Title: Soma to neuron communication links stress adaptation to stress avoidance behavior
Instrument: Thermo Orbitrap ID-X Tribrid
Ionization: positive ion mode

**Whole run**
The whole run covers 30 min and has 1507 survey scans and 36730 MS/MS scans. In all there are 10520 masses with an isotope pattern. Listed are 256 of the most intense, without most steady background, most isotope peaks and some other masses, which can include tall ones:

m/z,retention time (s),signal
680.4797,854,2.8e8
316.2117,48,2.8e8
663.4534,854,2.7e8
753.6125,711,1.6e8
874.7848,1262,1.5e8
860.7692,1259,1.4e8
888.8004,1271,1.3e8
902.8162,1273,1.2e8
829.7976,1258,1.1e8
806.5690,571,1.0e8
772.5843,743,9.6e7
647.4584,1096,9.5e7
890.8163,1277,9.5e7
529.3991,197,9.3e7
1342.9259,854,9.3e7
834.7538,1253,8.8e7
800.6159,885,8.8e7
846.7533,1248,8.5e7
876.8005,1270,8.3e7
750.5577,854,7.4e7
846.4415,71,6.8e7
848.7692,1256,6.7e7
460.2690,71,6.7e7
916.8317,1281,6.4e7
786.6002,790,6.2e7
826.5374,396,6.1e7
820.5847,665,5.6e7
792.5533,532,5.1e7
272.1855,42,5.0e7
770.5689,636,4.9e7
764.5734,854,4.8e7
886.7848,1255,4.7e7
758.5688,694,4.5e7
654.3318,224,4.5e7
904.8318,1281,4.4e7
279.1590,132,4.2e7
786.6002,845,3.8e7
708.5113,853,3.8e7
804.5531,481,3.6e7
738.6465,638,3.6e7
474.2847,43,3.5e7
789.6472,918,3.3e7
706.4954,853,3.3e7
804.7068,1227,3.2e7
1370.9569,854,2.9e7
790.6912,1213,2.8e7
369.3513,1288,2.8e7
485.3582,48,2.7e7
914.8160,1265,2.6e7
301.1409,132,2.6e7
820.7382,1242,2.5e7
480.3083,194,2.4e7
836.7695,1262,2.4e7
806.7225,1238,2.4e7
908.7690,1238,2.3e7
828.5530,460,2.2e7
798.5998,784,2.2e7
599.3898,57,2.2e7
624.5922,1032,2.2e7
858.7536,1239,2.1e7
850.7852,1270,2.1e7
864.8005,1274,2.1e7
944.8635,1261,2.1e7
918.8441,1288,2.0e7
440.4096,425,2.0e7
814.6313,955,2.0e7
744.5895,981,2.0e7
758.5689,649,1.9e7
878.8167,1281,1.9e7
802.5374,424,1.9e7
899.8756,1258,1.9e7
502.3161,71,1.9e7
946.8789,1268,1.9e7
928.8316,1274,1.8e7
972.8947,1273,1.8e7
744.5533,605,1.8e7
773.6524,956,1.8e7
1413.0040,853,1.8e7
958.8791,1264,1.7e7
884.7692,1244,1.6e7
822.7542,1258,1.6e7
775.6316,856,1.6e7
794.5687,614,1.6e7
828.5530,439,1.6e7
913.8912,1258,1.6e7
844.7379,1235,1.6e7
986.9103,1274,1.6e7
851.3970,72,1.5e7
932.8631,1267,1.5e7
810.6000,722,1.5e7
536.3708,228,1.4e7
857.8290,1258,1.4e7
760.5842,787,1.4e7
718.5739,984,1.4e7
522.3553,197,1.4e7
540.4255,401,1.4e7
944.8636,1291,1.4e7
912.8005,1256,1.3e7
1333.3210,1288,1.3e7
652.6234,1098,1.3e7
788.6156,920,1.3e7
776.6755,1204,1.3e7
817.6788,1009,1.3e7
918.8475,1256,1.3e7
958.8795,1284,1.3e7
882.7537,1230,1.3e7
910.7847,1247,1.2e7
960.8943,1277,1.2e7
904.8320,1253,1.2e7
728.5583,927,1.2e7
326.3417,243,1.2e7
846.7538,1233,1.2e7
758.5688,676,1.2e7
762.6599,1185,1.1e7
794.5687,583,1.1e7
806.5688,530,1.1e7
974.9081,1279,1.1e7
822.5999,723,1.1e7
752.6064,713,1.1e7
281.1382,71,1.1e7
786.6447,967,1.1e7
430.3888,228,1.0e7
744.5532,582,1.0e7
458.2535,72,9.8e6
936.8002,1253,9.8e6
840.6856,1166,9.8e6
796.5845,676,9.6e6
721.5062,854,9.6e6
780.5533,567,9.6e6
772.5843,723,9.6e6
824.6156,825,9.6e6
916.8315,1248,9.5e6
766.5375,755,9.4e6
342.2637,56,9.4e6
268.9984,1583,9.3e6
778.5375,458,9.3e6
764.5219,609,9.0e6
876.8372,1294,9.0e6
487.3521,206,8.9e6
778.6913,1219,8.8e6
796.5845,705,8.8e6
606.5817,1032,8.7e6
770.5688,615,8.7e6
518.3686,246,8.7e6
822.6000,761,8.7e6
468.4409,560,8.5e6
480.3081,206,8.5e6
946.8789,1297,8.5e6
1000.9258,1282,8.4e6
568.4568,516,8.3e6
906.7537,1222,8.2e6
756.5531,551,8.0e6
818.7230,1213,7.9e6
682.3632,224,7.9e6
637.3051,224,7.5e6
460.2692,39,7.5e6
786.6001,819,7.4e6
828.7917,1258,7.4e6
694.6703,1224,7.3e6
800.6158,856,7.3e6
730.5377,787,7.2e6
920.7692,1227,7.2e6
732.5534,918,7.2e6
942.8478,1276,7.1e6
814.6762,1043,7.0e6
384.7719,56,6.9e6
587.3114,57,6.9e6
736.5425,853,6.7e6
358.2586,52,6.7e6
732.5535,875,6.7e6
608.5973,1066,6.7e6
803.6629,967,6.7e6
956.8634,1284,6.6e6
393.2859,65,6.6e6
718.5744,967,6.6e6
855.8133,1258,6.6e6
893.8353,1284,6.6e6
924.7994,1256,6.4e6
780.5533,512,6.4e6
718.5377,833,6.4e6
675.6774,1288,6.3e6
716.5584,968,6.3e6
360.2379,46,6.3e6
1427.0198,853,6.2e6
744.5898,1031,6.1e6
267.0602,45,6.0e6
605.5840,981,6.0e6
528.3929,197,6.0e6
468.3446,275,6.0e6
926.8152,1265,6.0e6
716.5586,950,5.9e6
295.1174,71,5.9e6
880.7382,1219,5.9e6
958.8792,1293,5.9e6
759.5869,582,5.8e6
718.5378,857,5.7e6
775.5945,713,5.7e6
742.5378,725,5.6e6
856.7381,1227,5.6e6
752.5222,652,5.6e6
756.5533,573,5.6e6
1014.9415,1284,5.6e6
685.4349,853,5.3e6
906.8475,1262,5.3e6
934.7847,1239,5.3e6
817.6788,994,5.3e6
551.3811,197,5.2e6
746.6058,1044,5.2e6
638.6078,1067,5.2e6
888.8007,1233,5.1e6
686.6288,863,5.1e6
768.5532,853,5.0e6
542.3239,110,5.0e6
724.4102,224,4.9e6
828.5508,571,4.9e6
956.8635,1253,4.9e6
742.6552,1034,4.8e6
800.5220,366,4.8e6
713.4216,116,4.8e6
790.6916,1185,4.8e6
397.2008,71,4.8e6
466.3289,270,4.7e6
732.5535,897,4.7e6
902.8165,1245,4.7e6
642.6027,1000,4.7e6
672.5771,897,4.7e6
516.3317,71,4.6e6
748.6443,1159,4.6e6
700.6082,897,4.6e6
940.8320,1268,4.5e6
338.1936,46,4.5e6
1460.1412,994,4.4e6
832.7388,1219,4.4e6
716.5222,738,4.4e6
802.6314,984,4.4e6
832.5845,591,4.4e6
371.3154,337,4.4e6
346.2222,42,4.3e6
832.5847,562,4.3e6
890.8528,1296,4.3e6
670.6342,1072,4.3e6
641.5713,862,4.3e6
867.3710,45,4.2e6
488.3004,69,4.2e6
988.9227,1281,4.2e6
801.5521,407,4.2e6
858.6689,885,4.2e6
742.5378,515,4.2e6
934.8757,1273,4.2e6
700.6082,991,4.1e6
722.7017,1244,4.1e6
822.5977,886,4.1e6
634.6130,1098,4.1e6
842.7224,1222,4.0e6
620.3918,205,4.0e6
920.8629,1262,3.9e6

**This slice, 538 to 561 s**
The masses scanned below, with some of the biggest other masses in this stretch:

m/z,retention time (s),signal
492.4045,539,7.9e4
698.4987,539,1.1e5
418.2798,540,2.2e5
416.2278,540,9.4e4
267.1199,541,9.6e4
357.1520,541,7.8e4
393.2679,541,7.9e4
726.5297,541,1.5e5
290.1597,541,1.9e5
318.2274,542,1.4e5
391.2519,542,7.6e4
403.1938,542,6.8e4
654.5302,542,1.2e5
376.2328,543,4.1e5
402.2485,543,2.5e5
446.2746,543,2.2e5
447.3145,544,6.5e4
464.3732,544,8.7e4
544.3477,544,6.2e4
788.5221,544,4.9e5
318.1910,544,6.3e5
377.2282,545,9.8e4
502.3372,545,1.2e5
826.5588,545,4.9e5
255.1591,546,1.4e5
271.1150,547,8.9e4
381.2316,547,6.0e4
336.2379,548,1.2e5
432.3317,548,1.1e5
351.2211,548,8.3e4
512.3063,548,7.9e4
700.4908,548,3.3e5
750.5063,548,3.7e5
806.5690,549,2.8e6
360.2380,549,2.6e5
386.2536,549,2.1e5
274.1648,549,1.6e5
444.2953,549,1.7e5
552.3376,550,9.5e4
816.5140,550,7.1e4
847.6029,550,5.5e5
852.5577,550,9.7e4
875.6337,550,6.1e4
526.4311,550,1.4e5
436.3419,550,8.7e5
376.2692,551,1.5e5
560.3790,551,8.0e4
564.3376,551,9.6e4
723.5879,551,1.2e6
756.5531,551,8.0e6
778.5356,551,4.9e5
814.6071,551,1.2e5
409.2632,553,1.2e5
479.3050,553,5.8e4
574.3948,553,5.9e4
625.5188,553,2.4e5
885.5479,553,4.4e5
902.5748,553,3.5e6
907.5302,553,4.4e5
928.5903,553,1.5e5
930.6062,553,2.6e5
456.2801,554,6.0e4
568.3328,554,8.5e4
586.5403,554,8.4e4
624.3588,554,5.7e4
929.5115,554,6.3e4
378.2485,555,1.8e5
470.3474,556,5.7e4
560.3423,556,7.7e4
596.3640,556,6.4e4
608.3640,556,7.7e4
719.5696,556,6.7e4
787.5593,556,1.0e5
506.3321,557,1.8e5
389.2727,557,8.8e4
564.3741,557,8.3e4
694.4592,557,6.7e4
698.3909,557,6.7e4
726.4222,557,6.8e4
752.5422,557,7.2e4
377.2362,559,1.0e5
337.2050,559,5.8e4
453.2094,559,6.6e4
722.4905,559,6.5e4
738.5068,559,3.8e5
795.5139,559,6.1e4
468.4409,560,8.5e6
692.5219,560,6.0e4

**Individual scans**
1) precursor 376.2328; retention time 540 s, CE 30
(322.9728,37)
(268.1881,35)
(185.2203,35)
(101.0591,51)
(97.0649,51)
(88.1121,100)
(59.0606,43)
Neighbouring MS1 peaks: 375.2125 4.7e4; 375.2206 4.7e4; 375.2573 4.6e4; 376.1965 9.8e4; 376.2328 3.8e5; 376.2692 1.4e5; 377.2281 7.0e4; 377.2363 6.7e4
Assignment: Ion formula probably C18H34NO7+. This scan alone may not settle the call.

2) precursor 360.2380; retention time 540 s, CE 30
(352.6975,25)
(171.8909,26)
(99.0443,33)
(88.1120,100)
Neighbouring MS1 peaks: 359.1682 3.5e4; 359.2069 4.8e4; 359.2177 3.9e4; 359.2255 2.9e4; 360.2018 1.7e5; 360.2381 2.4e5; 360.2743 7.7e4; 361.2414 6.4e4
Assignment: Ion formula probably C18H34NO6+. The spectrum may be mixed.

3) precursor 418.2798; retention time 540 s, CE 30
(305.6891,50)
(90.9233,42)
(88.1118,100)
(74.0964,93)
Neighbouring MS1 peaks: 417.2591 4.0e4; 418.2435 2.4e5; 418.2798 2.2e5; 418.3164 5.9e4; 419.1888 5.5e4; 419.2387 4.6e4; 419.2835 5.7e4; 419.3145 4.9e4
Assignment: Ion formula probably C21H40NO7+. This scan alone may not settle the call. The spectrum may be mixed.

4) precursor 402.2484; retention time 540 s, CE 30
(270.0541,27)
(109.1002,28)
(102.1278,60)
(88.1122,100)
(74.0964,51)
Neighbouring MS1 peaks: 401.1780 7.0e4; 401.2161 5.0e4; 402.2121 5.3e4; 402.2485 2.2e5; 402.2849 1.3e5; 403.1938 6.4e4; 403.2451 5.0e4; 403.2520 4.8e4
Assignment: Ion formula probably C20H36NO7+. The spectrum may be mixed.

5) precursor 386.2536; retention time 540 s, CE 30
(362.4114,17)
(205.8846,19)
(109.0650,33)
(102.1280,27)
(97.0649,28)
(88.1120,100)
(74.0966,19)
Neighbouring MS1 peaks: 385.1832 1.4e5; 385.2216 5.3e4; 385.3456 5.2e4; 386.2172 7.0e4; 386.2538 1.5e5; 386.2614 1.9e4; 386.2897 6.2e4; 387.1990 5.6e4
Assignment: Ion formula C20H36NO6+; adduct and structure open. This scan alone may not settle the call. The spectrum may be mixed.

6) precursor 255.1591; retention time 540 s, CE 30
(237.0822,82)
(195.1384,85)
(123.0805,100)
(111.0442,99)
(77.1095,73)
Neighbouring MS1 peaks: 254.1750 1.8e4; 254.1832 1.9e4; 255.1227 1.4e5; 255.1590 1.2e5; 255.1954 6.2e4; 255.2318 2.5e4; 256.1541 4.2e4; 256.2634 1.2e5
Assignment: Losses from the precursor: C2H4O2 to 195.1384. Ion formula probably C14H23O4+. The spectrum may be mixed.

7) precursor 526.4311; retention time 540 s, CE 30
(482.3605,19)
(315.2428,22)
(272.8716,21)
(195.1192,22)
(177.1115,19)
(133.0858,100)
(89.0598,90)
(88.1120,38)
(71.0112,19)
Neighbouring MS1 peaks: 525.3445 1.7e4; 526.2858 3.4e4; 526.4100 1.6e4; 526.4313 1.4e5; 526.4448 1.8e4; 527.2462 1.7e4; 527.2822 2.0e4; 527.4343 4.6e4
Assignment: Ion formula C27H60NO8+; adduct and structure open. Likely class: Organooxygen compounds. This scan alone may not settle the call.

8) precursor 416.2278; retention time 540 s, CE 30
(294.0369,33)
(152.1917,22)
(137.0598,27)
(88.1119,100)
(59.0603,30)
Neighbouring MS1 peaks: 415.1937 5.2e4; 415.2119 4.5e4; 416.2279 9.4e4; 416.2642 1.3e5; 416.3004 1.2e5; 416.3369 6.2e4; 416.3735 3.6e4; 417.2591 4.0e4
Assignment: Low-mass fragments fit 137.0598 C8H9O2+, 88.1119 C5H14N+, 59.0603 C2H7N2+. The spectrum may be mixed.

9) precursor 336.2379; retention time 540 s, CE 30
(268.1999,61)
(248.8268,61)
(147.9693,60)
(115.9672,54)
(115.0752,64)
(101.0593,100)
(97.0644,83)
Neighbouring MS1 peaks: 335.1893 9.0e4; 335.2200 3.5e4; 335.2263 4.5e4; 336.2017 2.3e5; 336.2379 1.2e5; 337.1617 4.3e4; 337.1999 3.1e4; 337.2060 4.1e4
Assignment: Ion formula probably C16H34NO6+. The spectrum may be mixed.

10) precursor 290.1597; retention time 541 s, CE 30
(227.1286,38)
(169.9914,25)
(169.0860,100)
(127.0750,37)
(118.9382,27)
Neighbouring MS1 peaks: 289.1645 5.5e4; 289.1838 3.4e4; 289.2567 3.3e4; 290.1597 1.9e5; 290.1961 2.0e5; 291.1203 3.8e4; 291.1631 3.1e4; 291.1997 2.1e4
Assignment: Ion formula probably C13H24NO6+. The spectrum may be mixed.
Possible structures (probability):
  0.26 diethyl 2-[(2S)-4-methyl-1-nitropentan-2-yl]propanedioate, CCOC(=O)C(C(=O)OCC)C(CC(C)C)C[N+](=O)[O-] as [M+H]+
  0.04 5-methoxycarbonyl-7-(2-methylprop-2-enoyloxy)heptanoic acid, C=C(C)C(=O)OCCC(CCCC(=O)O)C(=O)OC as [M+NH4]+
  0.70 none of these

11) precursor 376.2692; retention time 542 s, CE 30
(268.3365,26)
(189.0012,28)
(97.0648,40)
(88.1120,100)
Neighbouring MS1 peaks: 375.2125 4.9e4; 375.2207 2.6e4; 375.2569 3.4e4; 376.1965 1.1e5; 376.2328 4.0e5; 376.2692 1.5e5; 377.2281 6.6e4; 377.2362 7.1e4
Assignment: Ion formula probably C19H38NO6+. This scan alone may not settle the call. The spectrum may be mixed.

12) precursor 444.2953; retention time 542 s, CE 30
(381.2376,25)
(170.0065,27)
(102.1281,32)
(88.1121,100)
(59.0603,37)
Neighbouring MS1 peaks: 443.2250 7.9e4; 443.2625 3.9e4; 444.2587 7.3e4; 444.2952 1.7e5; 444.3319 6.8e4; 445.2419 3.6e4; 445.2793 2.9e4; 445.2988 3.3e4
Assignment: Low-mass fragments fit 88.1121 C5H14N+, 59.0603 C2H7N2+. The spectrum may be mixed.

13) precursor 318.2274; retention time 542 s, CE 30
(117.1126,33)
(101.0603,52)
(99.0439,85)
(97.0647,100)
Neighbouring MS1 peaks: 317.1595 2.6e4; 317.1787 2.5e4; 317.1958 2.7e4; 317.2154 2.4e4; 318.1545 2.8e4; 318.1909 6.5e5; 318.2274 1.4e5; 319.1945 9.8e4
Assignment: Ion formula probably C16H32NO5+. The spectrum may be mixed.

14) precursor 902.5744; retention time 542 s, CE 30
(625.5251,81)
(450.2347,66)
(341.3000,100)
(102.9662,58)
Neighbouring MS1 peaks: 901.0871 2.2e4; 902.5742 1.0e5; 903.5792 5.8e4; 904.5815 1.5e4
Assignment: Ion formula probably C47H85NO13P+.

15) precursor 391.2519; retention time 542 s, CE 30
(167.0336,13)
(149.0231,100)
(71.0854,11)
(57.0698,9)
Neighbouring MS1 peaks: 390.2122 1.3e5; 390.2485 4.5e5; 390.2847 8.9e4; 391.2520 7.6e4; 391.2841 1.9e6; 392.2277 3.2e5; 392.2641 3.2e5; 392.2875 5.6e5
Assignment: Low-mass fragments fit 71.0854 C5H11+, 57.0698 C4H9+. Tentative formulas, best first: C20H39O5S+, score 0.67. Top candidate: [M+H]+ of C20H38O5S. The spectrum may be mixed.

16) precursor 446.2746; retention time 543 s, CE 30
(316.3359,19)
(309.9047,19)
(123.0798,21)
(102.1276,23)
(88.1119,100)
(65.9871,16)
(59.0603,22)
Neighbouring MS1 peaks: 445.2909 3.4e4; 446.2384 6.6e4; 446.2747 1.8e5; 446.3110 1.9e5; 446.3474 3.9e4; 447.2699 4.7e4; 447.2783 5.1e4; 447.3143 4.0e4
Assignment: Low-mass fragments fit 123.0798 C8H11O+, 102.1276 C6H16N+, 88.1119 C5H14N+, 59.0603 C2H7N2+. The spectrum may be mixed.

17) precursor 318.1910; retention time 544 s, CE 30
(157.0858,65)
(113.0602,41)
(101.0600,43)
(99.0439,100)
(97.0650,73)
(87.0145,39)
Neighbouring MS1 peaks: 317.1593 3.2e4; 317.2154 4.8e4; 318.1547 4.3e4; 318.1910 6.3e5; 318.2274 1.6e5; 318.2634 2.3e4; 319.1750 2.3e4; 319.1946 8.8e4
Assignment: C15H28NO6+; most likely C15H24O6 as [M+NH4]+. No structure assigned.

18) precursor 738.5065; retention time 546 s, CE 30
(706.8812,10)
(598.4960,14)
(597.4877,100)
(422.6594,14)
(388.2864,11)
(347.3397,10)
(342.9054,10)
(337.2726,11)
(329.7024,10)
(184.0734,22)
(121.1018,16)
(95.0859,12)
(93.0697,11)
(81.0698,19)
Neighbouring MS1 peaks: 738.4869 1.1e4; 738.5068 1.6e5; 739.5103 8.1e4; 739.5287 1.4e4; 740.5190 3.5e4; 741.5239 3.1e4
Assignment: Ion formula C41H73NO8P+; adduct and structure open. Likely class: Glycerophospholipids.

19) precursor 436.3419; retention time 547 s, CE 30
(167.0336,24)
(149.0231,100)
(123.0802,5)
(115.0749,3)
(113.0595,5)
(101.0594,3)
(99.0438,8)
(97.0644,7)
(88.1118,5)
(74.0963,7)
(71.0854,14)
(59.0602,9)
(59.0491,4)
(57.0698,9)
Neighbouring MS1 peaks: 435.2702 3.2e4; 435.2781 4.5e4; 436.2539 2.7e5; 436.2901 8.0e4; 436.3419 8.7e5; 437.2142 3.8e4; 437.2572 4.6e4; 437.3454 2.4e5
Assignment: C26H46NO4+; most likely C26H42O4 as [M+NH4]+. No structure assigned. Likely class: Benzene and substituted derivatives.

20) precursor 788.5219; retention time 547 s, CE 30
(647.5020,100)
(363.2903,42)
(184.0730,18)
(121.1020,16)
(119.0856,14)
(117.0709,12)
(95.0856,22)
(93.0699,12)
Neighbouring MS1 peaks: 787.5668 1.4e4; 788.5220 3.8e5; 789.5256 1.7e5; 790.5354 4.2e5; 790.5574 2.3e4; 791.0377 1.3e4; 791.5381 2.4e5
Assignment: Ion formula C45H75NO8P+; adduct and structure open. Likely class: Glycerophospholipids.

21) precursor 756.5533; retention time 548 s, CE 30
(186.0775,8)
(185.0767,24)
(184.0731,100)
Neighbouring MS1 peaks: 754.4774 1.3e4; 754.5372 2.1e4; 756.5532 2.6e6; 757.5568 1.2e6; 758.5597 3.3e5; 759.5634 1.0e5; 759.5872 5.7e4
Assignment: Level 3: PC 34:3 | C42H78NO8P | [M+H]+. Sum composition; the individual chains are not resolved.

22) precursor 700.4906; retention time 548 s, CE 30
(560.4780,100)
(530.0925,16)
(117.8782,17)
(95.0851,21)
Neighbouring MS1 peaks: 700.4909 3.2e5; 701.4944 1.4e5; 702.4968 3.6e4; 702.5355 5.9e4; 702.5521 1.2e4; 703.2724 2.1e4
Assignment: Ion formula C38H71NO8P+; adduct and structure open. Likely class: Glycerophospholipids.

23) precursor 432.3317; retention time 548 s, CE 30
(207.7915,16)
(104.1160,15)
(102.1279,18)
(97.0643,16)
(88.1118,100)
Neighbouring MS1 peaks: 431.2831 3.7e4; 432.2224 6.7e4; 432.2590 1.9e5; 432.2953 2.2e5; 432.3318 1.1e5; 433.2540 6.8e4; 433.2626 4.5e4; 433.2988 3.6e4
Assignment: Ion formula probably C23H46NO6+. The spectrum may be mixed.

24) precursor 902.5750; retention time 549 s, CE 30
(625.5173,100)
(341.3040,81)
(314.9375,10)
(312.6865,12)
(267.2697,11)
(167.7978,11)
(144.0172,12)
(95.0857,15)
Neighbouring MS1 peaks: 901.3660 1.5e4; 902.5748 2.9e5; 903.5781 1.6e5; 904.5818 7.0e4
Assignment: Fragments are those of a phosphatidylinositol. Mass fits PI 38:5, C47H81O13P, as [M+NH4]+.

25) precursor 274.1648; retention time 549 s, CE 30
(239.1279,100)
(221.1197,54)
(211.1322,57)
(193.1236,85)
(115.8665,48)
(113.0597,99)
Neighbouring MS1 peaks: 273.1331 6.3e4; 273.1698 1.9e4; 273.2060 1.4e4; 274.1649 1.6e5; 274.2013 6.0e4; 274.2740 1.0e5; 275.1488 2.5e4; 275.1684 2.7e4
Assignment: C13H24NO5+; most likely C13H20O5 as [M+NH4]+. No structure assigned.

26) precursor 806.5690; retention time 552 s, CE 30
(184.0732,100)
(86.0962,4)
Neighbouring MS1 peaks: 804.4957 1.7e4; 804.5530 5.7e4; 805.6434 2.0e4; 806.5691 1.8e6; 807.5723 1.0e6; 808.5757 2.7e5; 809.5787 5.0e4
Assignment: [M+H]+ of PC 38:6, C46H80NO8P.

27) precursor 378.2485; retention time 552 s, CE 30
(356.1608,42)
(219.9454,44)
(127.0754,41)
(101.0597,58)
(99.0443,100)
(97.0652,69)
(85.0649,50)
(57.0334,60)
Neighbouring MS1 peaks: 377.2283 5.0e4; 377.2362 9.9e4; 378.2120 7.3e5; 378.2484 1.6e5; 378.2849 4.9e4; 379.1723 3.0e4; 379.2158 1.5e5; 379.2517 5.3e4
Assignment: Ion formula C18H36NO7+; adduct and structure open.

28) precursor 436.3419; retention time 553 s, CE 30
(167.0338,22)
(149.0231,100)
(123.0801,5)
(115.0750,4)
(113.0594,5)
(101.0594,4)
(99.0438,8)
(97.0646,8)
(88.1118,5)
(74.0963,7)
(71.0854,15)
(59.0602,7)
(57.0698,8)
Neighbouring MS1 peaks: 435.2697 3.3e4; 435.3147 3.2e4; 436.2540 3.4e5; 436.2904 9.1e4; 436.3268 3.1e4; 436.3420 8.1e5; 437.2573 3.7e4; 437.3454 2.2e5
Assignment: C26H46NO4+; most likely C26H42O4 as [M+NH4]+. No structure assigned. Likely class: Benzene and substituted derivatives.

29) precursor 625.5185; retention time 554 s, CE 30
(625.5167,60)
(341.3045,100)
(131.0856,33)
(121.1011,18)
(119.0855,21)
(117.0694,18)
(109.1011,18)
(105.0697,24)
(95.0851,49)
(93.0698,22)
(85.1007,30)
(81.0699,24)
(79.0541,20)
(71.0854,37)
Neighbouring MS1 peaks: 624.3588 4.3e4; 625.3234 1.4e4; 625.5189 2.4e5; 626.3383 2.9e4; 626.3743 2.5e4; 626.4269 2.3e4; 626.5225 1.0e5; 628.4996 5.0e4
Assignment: Elutes with scan 24, whose fragments include this mass, so it may be a piece broken off in the ion source. From this scan alone: Ion formula probably C41H69O4+.

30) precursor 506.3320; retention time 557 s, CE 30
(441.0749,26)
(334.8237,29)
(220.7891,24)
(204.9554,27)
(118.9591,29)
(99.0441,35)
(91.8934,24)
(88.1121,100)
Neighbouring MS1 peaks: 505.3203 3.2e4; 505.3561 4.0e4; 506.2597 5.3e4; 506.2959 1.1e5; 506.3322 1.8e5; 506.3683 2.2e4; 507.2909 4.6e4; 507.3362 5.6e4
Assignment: Low-mass fragments fit 99.0441 C5H7O2+, 88.1121 C5H14N+. Tentative formulas, best first: C25H48NO9+, score 0.32. The spectrum may be mixed.

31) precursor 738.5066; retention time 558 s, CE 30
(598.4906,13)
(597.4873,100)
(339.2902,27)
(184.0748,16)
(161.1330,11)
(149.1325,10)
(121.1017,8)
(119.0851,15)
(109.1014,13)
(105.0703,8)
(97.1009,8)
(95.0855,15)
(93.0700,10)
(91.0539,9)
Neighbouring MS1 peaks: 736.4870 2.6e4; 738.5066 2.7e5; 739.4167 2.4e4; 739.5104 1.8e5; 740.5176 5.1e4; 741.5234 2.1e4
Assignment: Ion formula C41H73NO8P+; adduct and structure open. Likely class: Glycerophospholipids.

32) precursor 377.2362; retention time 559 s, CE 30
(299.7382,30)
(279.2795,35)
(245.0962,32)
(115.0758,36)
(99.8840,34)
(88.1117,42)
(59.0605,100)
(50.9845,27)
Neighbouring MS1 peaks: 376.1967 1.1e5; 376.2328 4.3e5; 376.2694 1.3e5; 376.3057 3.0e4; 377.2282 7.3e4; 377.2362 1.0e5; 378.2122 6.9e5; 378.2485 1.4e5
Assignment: Ion formula probably C18H34NO7+. The selected precursor is its M+1 isotope peak. The spectrum may be mixed.

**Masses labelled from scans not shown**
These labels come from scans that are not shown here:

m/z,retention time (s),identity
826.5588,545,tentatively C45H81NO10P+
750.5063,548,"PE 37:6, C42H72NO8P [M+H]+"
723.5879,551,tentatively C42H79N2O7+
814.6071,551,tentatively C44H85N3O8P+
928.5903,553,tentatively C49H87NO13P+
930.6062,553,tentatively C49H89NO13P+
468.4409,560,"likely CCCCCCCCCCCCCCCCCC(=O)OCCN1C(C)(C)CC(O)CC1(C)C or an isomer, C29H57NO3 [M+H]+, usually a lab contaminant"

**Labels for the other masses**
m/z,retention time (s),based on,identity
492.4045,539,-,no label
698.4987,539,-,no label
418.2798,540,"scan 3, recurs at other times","tentatively C21H40NO7+ (the spectrum may be mixed) (perhaps background, or a peak's tail)"
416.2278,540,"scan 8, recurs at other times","no label (perhaps background, or a peak's tail)"
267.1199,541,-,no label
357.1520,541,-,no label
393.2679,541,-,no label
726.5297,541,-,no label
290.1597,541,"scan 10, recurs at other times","tentatively C13H24NO6+ (the spectrum may be mixed) (perhaps background, or a peak's tail)"
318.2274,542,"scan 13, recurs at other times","tentatively C16H32NO5+ (the spectrum may be mixed) (perhaps background, or a peak's tail)"
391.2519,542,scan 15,no label
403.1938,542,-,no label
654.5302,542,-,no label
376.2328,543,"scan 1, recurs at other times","tentatively C18H34NO7+ (perhaps background, or a peak's tail)"
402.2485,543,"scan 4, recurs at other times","tentatively C20H36NO7+ (the spectrum may be mixed) (perhaps background, or a peak's tail)"
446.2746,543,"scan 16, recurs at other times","no label (perhaps background, or a peak's tail)"
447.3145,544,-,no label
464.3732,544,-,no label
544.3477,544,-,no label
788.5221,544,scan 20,C45H75NO8P+
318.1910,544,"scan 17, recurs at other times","probably C15H24O6 [M+NH4]+ (perhaps background, or a peak's tail)"
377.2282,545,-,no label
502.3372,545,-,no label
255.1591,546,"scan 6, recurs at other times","tentatively C14H23O4+ (the spectrum may be mixed) (perhaps background, or a peak's tail)"
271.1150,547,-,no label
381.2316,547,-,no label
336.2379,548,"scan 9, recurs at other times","tentatively C16H34NO6+ (the spectrum may be mixed) (perhaps background, or a peak's tail)"
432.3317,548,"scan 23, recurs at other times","tentatively C23H46NO6+ (the spectrum may be mixed) (perhaps background, or a peak's tail)"
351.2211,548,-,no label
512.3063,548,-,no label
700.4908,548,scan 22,C38H71NO8P+
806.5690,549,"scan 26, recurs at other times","PC 38:6, C46H80NO8P [M+H]+ (perhaps background, or a peak's tail)"
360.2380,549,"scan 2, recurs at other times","tentatively C18H34NO6+ (the spectrum may be mixed) (perhaps background, or a peak's tail)"
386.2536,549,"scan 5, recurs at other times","probably C20H36NO6+ (the spectrum may be mixed) (perhaps background, or a peak's tail)"
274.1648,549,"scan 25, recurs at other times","probably C13H20O5 [M+NH4]+ (perhaps background, or a peak's tail)"
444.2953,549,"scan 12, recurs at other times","no label (perhaps background, or a peak's tail)"
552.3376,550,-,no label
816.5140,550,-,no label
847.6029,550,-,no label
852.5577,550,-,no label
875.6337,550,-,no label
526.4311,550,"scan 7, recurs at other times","probably C27H60NO8+ (perhaps background, or a peak's tail)"
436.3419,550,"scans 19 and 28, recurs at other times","probably C26H42O4 [M+NH4]+ (perhaps background, or a peak's tail)"
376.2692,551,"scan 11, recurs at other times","tentatively C19H38NO6+ (the spectrum may be mixed) (perhaps background, or a peak's tail)"
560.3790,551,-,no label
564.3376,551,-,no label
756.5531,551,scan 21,"PC 34:3, C42H78NO8P [M+H]+"
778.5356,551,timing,probably [M+Na]+ of the molecule that gives 756.5531 (PC 34:3)
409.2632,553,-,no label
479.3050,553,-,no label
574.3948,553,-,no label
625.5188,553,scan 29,tentatively C41H69O4+
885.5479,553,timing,probably [M+H]+ of the molecule that gives 902.5748 (PI 38:5)
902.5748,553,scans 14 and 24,"PI 38:5, C47H81O13P [M+NH4]+"
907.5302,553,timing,probably [M+Na]+ of the molecule that gives 902.5748 (PI 38:5)
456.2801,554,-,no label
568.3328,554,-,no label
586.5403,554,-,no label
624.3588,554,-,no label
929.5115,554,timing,probably [M+2Na-H]+ of the molecule that gives 902.5748 (PI 38:5)
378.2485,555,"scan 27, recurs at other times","C18H36NO7+ (perhaps background, or a peak's tail)"
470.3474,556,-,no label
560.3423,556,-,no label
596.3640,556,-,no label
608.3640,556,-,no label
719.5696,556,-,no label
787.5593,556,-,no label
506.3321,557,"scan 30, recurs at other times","no label (perhaps background, or a peak's tail)"
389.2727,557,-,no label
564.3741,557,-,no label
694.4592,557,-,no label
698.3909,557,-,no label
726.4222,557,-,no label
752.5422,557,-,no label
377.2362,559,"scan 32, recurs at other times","perhaps an isotope peak of C18H34NO7+ (perhaps background, or a peak's tail)"
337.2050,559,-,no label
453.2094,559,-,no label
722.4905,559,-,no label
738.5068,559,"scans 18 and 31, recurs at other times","C41H73NO8P+ (perhaps background, or a peak's tail)"
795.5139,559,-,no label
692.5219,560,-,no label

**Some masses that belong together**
- At 551 s, 2 masses probably come from one molecule, PC 34:3 (C42H78NO8P): 756.5531 [M+H]+ and 778.5356 [M+Na]+.
- At 553 s, 4 masses probably come from one molecule, PI 38:5 (C47H81O13P): 902.5748 [M+NH4]+, 885.5479 [M+H]+, 907.5302 [M+Na]+ and 929.5115 [M+2Na-H]+.